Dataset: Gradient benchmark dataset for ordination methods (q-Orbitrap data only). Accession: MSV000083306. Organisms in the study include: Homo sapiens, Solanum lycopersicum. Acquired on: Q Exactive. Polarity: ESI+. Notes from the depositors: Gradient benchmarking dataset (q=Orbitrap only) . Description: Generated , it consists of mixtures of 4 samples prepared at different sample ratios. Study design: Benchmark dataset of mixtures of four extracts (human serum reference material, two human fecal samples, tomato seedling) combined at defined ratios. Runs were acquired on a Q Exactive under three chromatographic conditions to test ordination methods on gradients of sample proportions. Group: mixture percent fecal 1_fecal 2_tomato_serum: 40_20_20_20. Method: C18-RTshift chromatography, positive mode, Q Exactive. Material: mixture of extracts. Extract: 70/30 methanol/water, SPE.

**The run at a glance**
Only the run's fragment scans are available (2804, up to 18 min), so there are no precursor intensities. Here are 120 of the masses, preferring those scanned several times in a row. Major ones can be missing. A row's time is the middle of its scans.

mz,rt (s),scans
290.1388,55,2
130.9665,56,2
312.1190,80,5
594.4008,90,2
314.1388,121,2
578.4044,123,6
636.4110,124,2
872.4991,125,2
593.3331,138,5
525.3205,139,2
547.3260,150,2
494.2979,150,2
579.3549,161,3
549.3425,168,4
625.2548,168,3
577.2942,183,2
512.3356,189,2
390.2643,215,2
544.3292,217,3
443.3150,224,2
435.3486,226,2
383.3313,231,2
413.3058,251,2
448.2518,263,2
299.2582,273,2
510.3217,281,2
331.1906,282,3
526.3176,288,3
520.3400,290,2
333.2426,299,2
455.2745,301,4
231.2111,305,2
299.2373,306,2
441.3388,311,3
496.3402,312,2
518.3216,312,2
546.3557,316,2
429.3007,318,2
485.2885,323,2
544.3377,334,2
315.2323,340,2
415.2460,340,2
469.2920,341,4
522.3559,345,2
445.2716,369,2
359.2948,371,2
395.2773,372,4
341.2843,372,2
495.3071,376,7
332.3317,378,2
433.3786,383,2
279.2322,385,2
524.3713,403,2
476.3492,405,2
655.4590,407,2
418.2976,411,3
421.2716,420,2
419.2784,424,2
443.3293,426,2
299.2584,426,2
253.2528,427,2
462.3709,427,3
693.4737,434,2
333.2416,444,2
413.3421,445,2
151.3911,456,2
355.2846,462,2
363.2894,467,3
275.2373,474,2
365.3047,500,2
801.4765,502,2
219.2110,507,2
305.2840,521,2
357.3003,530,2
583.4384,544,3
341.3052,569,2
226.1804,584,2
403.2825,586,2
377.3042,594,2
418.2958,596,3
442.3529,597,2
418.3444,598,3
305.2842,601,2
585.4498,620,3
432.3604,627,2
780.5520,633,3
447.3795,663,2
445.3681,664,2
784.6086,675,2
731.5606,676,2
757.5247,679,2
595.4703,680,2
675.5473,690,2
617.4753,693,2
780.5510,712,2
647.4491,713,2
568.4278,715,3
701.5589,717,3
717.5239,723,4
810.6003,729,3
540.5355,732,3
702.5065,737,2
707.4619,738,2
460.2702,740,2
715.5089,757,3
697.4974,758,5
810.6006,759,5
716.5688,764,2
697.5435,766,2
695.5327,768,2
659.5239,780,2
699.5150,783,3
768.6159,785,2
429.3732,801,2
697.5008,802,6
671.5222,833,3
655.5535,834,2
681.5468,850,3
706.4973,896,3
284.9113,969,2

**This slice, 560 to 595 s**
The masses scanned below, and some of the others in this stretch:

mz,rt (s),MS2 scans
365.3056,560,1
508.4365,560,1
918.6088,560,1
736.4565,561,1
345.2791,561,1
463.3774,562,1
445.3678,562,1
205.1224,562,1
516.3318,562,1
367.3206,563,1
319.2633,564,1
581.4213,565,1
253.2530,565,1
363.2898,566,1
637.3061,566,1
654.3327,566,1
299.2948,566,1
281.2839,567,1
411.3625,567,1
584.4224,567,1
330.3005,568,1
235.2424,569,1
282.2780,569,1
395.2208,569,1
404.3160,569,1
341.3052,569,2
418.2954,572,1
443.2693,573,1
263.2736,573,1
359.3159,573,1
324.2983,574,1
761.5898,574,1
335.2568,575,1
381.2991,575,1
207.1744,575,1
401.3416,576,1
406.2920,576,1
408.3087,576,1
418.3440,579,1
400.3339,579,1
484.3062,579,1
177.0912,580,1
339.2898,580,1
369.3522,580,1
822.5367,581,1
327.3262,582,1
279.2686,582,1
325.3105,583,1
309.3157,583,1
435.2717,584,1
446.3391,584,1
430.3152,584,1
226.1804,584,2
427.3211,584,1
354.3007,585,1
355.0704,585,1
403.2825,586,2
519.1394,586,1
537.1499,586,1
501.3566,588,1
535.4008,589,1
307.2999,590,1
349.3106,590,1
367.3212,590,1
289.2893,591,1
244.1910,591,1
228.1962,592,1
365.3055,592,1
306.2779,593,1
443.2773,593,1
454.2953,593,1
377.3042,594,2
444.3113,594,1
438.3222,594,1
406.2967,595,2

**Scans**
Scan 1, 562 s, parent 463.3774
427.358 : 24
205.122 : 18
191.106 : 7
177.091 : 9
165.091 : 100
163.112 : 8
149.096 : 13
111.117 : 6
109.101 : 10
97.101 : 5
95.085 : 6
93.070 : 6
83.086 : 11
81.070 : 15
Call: Fragment formulas: 427.358 C29H47O2+, 205.122 C13H17O2+, 165.091 C10H13O2+, 81.070 C6H9+. C29H51O4+; most likely C29H50O4 as [M+H]+. No structure assigned. Confidence 0.94.
Ranked candidates for C29H50O4 [M+H]+: Cc1c(C)c2c(c(C)c1O)CCC(C)(CCCC(C)CCCC(C)(O)CCCC(C)(C)O)O2, p=0.24 | Cc1c(C)c2c(c(C)c1O)CCC(C)(CCCC(C)CC(O)CC(C)CCCC(C)(C)O)O2, p=0.09 | none of these, p=0.67

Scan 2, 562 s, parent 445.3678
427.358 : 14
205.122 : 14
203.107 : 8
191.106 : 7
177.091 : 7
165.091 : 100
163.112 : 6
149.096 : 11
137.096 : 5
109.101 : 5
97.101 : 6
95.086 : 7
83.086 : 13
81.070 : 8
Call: Assigned product ions: 205.122 C13H17O2+, 165.091 C10H13O2+. The ion is C29H49O3+. Confidence 1.00.

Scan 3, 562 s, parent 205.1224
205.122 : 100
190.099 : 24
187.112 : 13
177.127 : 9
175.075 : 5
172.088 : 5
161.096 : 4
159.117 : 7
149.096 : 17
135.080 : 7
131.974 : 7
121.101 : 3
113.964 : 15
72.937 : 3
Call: Assigned product ions: 187.112 C13H15O+, 149.096 C10H13O+. C13H17O2+; most likely C13H16O2 as [M+H]+. No structure assigned. Confidence 0.97.
Ranked candidates for C13H16O2 [M+H]+: 2,5,7,8-tetramethyl-2H-chromen-6-ol, Cc1c(C)c2c(c(C)c1O)C=CC(C)O2, p=0.27 | 2,2,3,5,6-pentamethyl-1-benzofuran-4-one, CC1=C(C)C(=O)C2=C(C)C(C)(C)OC2=C1, p=0.04 | none of these, p=0.69

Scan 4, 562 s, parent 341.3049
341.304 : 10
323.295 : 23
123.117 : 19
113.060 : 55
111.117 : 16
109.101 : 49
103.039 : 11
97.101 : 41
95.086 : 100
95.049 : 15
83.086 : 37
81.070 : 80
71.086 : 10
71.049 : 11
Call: The ion is C21H41O3+. Confidence 0.98.

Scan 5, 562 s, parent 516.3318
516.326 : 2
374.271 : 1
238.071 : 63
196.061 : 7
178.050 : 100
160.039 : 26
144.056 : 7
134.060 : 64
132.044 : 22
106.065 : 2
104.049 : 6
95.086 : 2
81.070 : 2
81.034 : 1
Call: Ranked ion formulas (unconfirmed): C30H46NO6+ 0.84. If C30H46NO6+: fragment formulas: 238.071 C11H12NO5+, 178.050 C9H8NO3+, 160.039 C9H6NO2+, 134.060 C8H8NO+.

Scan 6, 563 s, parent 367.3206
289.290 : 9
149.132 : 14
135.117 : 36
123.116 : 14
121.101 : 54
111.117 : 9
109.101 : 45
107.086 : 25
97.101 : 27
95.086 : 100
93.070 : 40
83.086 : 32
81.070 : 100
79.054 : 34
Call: Assigned ions: 109.101 C8H13+, 95.086 C7H11+, 81.070 C6H9+. The ion is C23H43O3+. Confidence 0.99.

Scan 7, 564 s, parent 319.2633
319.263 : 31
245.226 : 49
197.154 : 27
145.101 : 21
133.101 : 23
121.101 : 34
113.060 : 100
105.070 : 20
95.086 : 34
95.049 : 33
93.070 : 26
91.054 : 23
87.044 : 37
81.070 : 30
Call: Assigned ions: 245.226 C18H29+, 113.060 C6H9O2+. A weak lead: FA 21:4, C21H34O2, [M+H]+. Confidence 0.58.

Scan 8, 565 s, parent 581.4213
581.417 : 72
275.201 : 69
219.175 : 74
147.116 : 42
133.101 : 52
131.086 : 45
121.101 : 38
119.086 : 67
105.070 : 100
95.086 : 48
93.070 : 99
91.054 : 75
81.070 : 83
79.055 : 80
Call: Ranked ion formulas (unconfirmed): C37H57O5+ 0.77. If C37H57O5+: assigned ions: 219.175 C15H23O+, 105.070 C8H9+, 93.070 C7H9+, 91.054 C7H7+, 81.070 C6H9+, 79.055 C6H7+. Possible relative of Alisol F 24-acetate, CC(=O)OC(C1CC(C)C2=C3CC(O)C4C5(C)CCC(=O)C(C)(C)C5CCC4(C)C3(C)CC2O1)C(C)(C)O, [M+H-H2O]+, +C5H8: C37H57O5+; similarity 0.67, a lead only.

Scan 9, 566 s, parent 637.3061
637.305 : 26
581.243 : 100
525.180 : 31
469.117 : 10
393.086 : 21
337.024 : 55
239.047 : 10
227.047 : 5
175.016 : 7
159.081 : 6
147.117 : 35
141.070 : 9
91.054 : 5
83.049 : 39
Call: Losses from the precursor: C4H8 to 581.243. Assigned product ions: 581.243 C29H43O8P2+, 525.180 C25H35O8P2+, 393.086 C15H23O8P2+, 337.024 C11H15O8P2+, 147.117 C11H15+, 83.049 C5H7O+. Best ion formula, uncertain: C33H51O8P2+. Confidence 0.66.
Ranked candidates for C33H50O8P2 [M+H]+: CC(C)(C)c1ccc(OP2(=O)OCC3(CO2)COP(=O)(Oc2ccc(C(C)(C)C)cc2C(C)(C)C)OC3)c(C(C)(C)C)c1, p=0.31 | none of these, p=0.69

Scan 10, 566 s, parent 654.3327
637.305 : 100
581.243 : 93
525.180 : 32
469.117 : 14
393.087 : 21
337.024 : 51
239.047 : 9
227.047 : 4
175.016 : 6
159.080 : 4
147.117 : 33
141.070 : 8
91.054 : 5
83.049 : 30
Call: Losses from the precursor: NH3 to 637.305. Assigned product ions: 637.305 C33H51O8P2+, 581.243 C29H43O8P2+, 525.180 C25H35O8P2+, 337.024 C11H15O8P2+, 147.117 C11H15+, 83.049 C5H7O+. C33H54NO8P2+; most likely C33H50O8P2 as [M+NH4]+. No structure assigned. Confidence 0.71.
Ranked candidates for C33H50O8P2 [M+NH4]+: CC(C)(C)c1ccc(OP2(=O)OCC3(CO2)COP(=O)(Oc2ccc(C(C)(C)C)cc2C(C)(C)C)OC3)c(C(C)(C)C)c1, p=0.35 | none of these, p=0.65

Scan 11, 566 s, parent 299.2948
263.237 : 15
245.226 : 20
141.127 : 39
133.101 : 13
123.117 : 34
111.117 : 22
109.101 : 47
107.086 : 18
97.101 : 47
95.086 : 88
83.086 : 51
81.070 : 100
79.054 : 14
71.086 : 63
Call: Fragment formulas: 95.086 C7H11+, 81.070 C6H9+. C19H39O2+; most likely C19H38O2 as [M+H]+. No structure assigned. Confidence 0.77.

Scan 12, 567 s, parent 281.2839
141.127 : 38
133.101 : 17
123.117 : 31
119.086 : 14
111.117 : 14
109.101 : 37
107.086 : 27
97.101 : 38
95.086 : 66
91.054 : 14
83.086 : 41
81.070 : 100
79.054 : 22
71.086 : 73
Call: Appears at about the same time as scan 11, and the two masses fit one molecule, C19H38O2, as [M+H]+ there and [M+H-H2O]+ here. So this ion is probably C19H37O+.

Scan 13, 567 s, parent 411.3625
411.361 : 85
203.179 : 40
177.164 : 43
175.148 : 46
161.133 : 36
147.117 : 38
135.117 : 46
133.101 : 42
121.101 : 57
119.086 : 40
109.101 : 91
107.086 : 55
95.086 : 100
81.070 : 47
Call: By mass alone: 119.086 C9H11+, 109.101 C8H13+, 107.086 C8H11+, 95.086 C7H11+, 81.070 C6H9+.

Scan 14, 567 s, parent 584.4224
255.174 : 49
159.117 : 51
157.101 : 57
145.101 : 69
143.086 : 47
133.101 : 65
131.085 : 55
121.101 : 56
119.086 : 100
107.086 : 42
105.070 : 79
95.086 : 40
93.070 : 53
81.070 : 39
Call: By mass alone: 157.101 C12H13+, 145.101 C11H13+, 131.085 C10H11+, 119.086 C9H11+, 105.070 C8H9+. Ranked ion formulas (unconfirmed): C38H54N3O2+ 0.10.

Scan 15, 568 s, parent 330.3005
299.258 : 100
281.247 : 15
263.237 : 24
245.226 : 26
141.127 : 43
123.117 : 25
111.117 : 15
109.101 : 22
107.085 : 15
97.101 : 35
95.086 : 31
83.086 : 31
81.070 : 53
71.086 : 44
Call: Fragments: 299.258 C18H35O3+, 141.127 C9H17O+, 97.101 C7H13+, 83.086 C6H11+, 81.070 C6H9+, 71.086 C5H11+. The ion is C19H40NO3+. Confidence 1.00.

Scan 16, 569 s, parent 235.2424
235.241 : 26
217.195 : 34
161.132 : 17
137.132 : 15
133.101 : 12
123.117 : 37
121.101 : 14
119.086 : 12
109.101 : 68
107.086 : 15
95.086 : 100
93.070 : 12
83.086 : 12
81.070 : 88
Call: Fragment formulas: 137.132 C10H17+, 109.101 C8H13+, 107.086 C8H11+, 95.086 C7H11+, 93.070 C7H9+, 81.070 C6H9+. The ion is C17H31+. Confidence 1.00. Likely class: Unsaturated hydrocarbons.

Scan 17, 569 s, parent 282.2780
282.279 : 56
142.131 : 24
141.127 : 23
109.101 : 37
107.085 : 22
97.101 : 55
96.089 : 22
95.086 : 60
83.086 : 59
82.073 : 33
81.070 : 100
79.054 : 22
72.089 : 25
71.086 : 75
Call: Best ion formula, uncertain: C18H36NO+. Confidence 0.84.

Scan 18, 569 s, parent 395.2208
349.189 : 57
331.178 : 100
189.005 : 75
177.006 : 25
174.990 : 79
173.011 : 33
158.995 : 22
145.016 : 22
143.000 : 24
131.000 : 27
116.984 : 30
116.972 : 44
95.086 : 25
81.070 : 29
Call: By mass alone: 95.086 C7H11+, 81.070 C6H9+.

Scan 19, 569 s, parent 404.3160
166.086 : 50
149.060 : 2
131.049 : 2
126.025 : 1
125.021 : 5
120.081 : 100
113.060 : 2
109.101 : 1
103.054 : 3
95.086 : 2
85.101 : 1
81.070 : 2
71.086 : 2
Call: Assigned ions: 166.086 C9H12NO2+, 131.049 C9H7O+, 120.081 C8H10N+, 103.054 C8H7+. [M+H]+ of Phe-C16:0 (C25H41NO3); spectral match. CCCCCCCCCCCCCCCC(=O)NC(Cc1ccccc1)C(=O)O The isomer FA 16:0 amide of phenylalanine fits about as well.

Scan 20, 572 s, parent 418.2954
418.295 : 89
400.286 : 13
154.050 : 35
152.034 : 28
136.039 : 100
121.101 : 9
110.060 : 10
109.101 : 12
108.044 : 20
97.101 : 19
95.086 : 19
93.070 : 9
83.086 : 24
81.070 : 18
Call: Assigned ions: 154.050 C7H8NO3+, 136.039 C7H6NO2+. The ion is C25H40NO4+. Confidence 1.00. Likely class: Benzene and substituted derivatives.

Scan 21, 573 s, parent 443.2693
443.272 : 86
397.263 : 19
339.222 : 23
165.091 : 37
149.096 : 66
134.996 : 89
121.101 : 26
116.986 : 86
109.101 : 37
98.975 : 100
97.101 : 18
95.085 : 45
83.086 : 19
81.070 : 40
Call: Losses from the precursor: CH2O2 to 397.263. By mass alone: 149.096 C10H13O+, 109.101 C8H13+, 95.085 C7H11+, 83.086 C6H11+, 81.070 C6H9+.

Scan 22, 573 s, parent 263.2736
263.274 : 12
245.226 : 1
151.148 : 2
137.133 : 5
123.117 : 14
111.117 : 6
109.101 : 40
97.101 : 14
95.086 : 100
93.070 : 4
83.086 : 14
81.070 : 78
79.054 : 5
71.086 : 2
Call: The ion is C19H35+. Confidence 0.99.

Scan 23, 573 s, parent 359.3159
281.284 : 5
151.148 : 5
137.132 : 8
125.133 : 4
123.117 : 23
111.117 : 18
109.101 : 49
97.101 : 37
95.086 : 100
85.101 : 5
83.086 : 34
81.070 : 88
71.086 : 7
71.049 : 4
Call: Assigned ions: 109.101 C8H13+, 95.086 C7H11+, 81.070 C6H9+. C21H43O4+; most likely C21H42O4 as [M+H]+. No structure assigned. Confidence 0.97.
Ranked candidates for C21H42O4 [M+H]+: CCCCCCCCCCCCCCCC(O)CC(O)COC(C)=O (in silico), p=0.19 | methyl 3,8-dihydroxyicosanoate, CCCCCCCCCCCCC(O)CCCCC(O)CC(=O)OC, p=0.03 | none of these, p=0.78

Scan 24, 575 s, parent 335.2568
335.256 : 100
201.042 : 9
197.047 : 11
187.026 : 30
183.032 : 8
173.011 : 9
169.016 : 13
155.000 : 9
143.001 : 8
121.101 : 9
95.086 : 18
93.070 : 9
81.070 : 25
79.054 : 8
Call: Best ion formula, uncertain: C19H36NaO3+. Another ion of the same compound would help confirm this.

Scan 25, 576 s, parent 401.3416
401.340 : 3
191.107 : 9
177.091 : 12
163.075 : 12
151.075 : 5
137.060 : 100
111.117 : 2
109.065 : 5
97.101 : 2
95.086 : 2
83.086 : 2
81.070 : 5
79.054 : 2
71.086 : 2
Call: Assigned product ions: 191.107 C12H15O2+, 177.091 C11H13O2+, 163.075 C10H11O2+, 137.060 C8H9O2+. The ion is C27H45O2+. Confidence 0.99.

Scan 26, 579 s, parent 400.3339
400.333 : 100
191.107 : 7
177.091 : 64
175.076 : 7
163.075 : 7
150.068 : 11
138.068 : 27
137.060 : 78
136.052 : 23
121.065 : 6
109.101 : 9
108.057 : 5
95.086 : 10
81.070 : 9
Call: Fragment formulas: 177.091 C11H13O2+, 175.076 C11H11O2+, 137.060 C8H9O2+, 109.101 C8H13+, 95.086 C7H11+, 81.070 C6H9+. The ion is best explained as C27H44O2+.

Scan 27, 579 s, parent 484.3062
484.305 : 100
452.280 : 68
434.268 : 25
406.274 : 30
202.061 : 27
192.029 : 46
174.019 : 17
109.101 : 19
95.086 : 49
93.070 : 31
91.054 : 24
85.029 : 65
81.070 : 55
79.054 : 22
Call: Peaks explained: 452.280 C28H38NO4+, 95.086 C7H11+, 85.029 C4H5O2+, 81.070 C6H9+. Best ion formula, uncertain: C29H42NO5+. Confidence 0.86.

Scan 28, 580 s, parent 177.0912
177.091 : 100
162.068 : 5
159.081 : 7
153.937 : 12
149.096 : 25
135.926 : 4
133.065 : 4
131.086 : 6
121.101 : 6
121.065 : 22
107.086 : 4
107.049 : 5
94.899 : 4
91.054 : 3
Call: Peaks explained: 159.081 C11H11O+, 149.096 C10H13O+, 131.086 C10H11+, 121.065 C8H9O+. The ion is C11H13O2+. Confidence 0.99.

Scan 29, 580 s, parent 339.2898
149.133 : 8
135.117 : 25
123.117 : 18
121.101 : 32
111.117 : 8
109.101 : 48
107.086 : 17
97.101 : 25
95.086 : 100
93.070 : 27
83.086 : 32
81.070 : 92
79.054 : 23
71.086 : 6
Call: Fragment formulas: 109.101 C8H13+, 97.101 C7H13+, 95.086 C7H11+, 93.070 C7H9+, 83.086 C6H11+, 81.070 C6H9+. C21H39O3+; most likely C21H40O4 as [M+H-H2O]+. No structure assigned. Confidence 0.95.

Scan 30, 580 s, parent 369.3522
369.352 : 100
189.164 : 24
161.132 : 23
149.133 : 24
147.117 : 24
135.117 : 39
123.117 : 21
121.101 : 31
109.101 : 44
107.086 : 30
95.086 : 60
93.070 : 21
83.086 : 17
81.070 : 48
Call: Peaks explained: 109.101 C8H13+, 107.086 C8H11+, 95.086 C7H11+, 81.070 C6H9+. The ion is C27H45+. Confidence 1.00.

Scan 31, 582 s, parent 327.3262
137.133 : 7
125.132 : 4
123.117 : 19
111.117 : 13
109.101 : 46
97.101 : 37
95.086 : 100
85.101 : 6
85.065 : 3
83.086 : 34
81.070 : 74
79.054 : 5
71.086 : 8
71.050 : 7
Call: Assigned product ions: 111.117 C8H15+, 109.101 C8H13+, 97.101 C7H13+, 95.086 C7H11+, 83.086 C6H11+, 81.070 C6H9+. C21H43O2+; most likely C21H42O2 as [M+H]+. No structure assigned. Confidence 0.86.
Ranked candidates for C21H42O2 [M+H]+: henicos-12-ene-1,2-diol, CCCCCCCCC=CCCCCCCCCCC(O)CO, p=0.07 | 10-hydroxyhenicosan-2-one, CCCCCCCCCCCC(O)CCCCCCCC(C)=O, p=0.03 | none of these, p=0.90

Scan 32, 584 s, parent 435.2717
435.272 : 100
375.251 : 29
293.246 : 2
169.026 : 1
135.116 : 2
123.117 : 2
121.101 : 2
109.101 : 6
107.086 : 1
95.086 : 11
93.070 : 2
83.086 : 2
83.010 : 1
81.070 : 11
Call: Assigned ions: 375.251 C21H36NaO4+, 95.086 C7H11+, 81.070 C6H9+. C23H40NaO6+; most likely C23H40O6 as [M+Na]+. No structure assigned. Confidence 0.96.
Ranked candidates for C23H40O6 [M+Na]+: 2,4-diacetyloxyheptadec-16-enyl acetate, C=CCCCCCCCCCCCC(CC(COC(C)=O)OC(C)=O)OC(C)=O, p=0.19 | none of these, p=0.81

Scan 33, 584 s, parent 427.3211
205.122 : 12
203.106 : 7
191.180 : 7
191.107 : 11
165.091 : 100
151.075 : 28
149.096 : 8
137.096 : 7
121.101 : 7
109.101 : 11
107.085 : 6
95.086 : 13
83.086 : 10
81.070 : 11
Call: Fragments: 205.122 C13H17O2+, 191.107 C12H15O2+, 165.091 C10H13O2+, 151.075 C9H11O2+, 95.086 C7H11+, 81.070 C6H9+. The ion is C28H43O3+. Confidence 0.99.

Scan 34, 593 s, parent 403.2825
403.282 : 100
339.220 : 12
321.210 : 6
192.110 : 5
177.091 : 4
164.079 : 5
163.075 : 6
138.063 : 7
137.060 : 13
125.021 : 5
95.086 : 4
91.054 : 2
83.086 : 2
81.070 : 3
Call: Best ion formula, uncertain: C23H40NaO4+. Another ion of the same compound would help confirm this. Confidence 0.81.

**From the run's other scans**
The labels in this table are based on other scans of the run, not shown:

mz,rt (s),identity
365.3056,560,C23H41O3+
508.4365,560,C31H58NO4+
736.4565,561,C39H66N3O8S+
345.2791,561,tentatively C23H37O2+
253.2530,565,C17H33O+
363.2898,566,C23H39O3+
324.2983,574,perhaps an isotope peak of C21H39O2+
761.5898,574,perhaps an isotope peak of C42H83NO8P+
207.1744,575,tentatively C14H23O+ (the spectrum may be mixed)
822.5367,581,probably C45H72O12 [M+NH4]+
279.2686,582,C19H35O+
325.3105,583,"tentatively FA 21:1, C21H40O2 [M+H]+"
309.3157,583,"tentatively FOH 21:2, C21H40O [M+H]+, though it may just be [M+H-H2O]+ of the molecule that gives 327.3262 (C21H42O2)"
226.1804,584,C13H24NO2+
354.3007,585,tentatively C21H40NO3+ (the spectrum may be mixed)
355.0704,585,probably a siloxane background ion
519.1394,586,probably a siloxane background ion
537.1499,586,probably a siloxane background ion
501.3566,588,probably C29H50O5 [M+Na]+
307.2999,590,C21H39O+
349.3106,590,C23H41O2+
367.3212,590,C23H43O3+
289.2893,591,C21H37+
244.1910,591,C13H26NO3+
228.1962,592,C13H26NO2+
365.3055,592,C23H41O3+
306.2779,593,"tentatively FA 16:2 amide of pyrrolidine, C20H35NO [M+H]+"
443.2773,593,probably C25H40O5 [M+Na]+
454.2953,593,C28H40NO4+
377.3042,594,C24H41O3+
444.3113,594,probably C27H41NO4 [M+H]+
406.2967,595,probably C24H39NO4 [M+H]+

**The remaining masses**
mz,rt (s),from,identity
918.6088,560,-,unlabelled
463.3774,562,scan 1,probably C29H50O4 [M+H]+
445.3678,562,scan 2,C29H49O3+
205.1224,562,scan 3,probably C13H16O2 [M+H]+
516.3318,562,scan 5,unlabelled
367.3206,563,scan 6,C23H43O3+
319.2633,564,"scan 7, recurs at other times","tentatively FA 21:4, C21H34O2 [M+H]+ (perhaps background, or a peak's tail)"
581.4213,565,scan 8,unlabelled
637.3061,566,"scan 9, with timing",probably [M+H]+ of the molecule that gives 654.3327 (C33H50O8P2)
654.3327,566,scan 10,probably C33H50O8P2 [M+NH4]+
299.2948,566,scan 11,probably C19H38O2 [M+H]+
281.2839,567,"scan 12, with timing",probably [M+H-H2O]+ of the molecule that gives 299.2948 (C19H38O2)
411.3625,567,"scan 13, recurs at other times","unlabelled (perhaps background, or a peak's tail)"
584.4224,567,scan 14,unlabelled
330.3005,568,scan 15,C19H40NO3+
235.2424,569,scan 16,C17H31+
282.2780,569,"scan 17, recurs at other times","tentatively C18H36NO+ (perhaps background, or a peak's tail)"
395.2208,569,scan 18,unlabelled
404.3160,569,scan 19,"putatively Phe-C16:0 or an isomer, C25H41NO3 [M+H]+"
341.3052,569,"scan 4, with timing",probably [M+H-H2O]+ of the molecule that gives 359.3159 (C21H42O4)
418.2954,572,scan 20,C25H40NO4+
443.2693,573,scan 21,unlabelled
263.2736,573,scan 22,C19H35+
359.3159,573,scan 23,probably C21H42O4 [M+H]+
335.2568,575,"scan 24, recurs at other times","tentatively C19H36NaO3+ (perhaps background, or a peak's tail)"
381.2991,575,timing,probably [M+Na]+ of the molecule that gives 359.3159 (C21H42O4)
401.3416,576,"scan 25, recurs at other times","C27H45O2+ (perhaps background, or a peak's tail)"
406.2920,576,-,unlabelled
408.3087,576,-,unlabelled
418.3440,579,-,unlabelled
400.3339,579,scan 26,C27H44O2+
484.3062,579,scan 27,tentatively C29H42NO5+
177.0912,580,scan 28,C11H13O2+
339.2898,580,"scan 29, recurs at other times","probably C21H40O4 [M+H-H2O]+ (perhaps background, or a peak's tail)"
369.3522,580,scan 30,C27H45+
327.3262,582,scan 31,probably C21H42O2 [M+H]+
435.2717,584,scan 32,probably C23H40O6 [M+Na]+
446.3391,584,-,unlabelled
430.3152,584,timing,probably [M+NH4]+ of the molecule that gives 435.2717 (C23H40O6)
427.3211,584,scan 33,C28H43O3+
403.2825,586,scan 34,tentatively C23H40NaO4+
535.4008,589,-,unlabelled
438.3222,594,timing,probably [M+NH4]+ of the molecule that gives 443.2773 (C25H40O5)

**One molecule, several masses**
- At 566 s, 2 masses probably come from one molecule, C33H50O8P2: 654.3327 [M+NH4]+ and 637.3061 [M+H]+.
- At 566 s, 2 masses probably come from one molecule, C19H38O2: 299.2948 [M+H]+ and 281.2839 [M+H-H2O]+.
- At 573 s, 3 masses probably come from one molecule, C21H42O4: 359.3159 [M+H]+, 381.2991 [M+Na]+ and 341.3052 [M+H-H2O]+.
- At 584 s, 2 masses probably come from one molecule, C23H40O6: 435.2717 [M+Na]+ and 430.3152 [M+NH4]+.
- At 593 s, 2 masses probably come from one molecule, C25H40O5: 443.2773 [M+Na]+ and 438.3222 [M+NH4]+.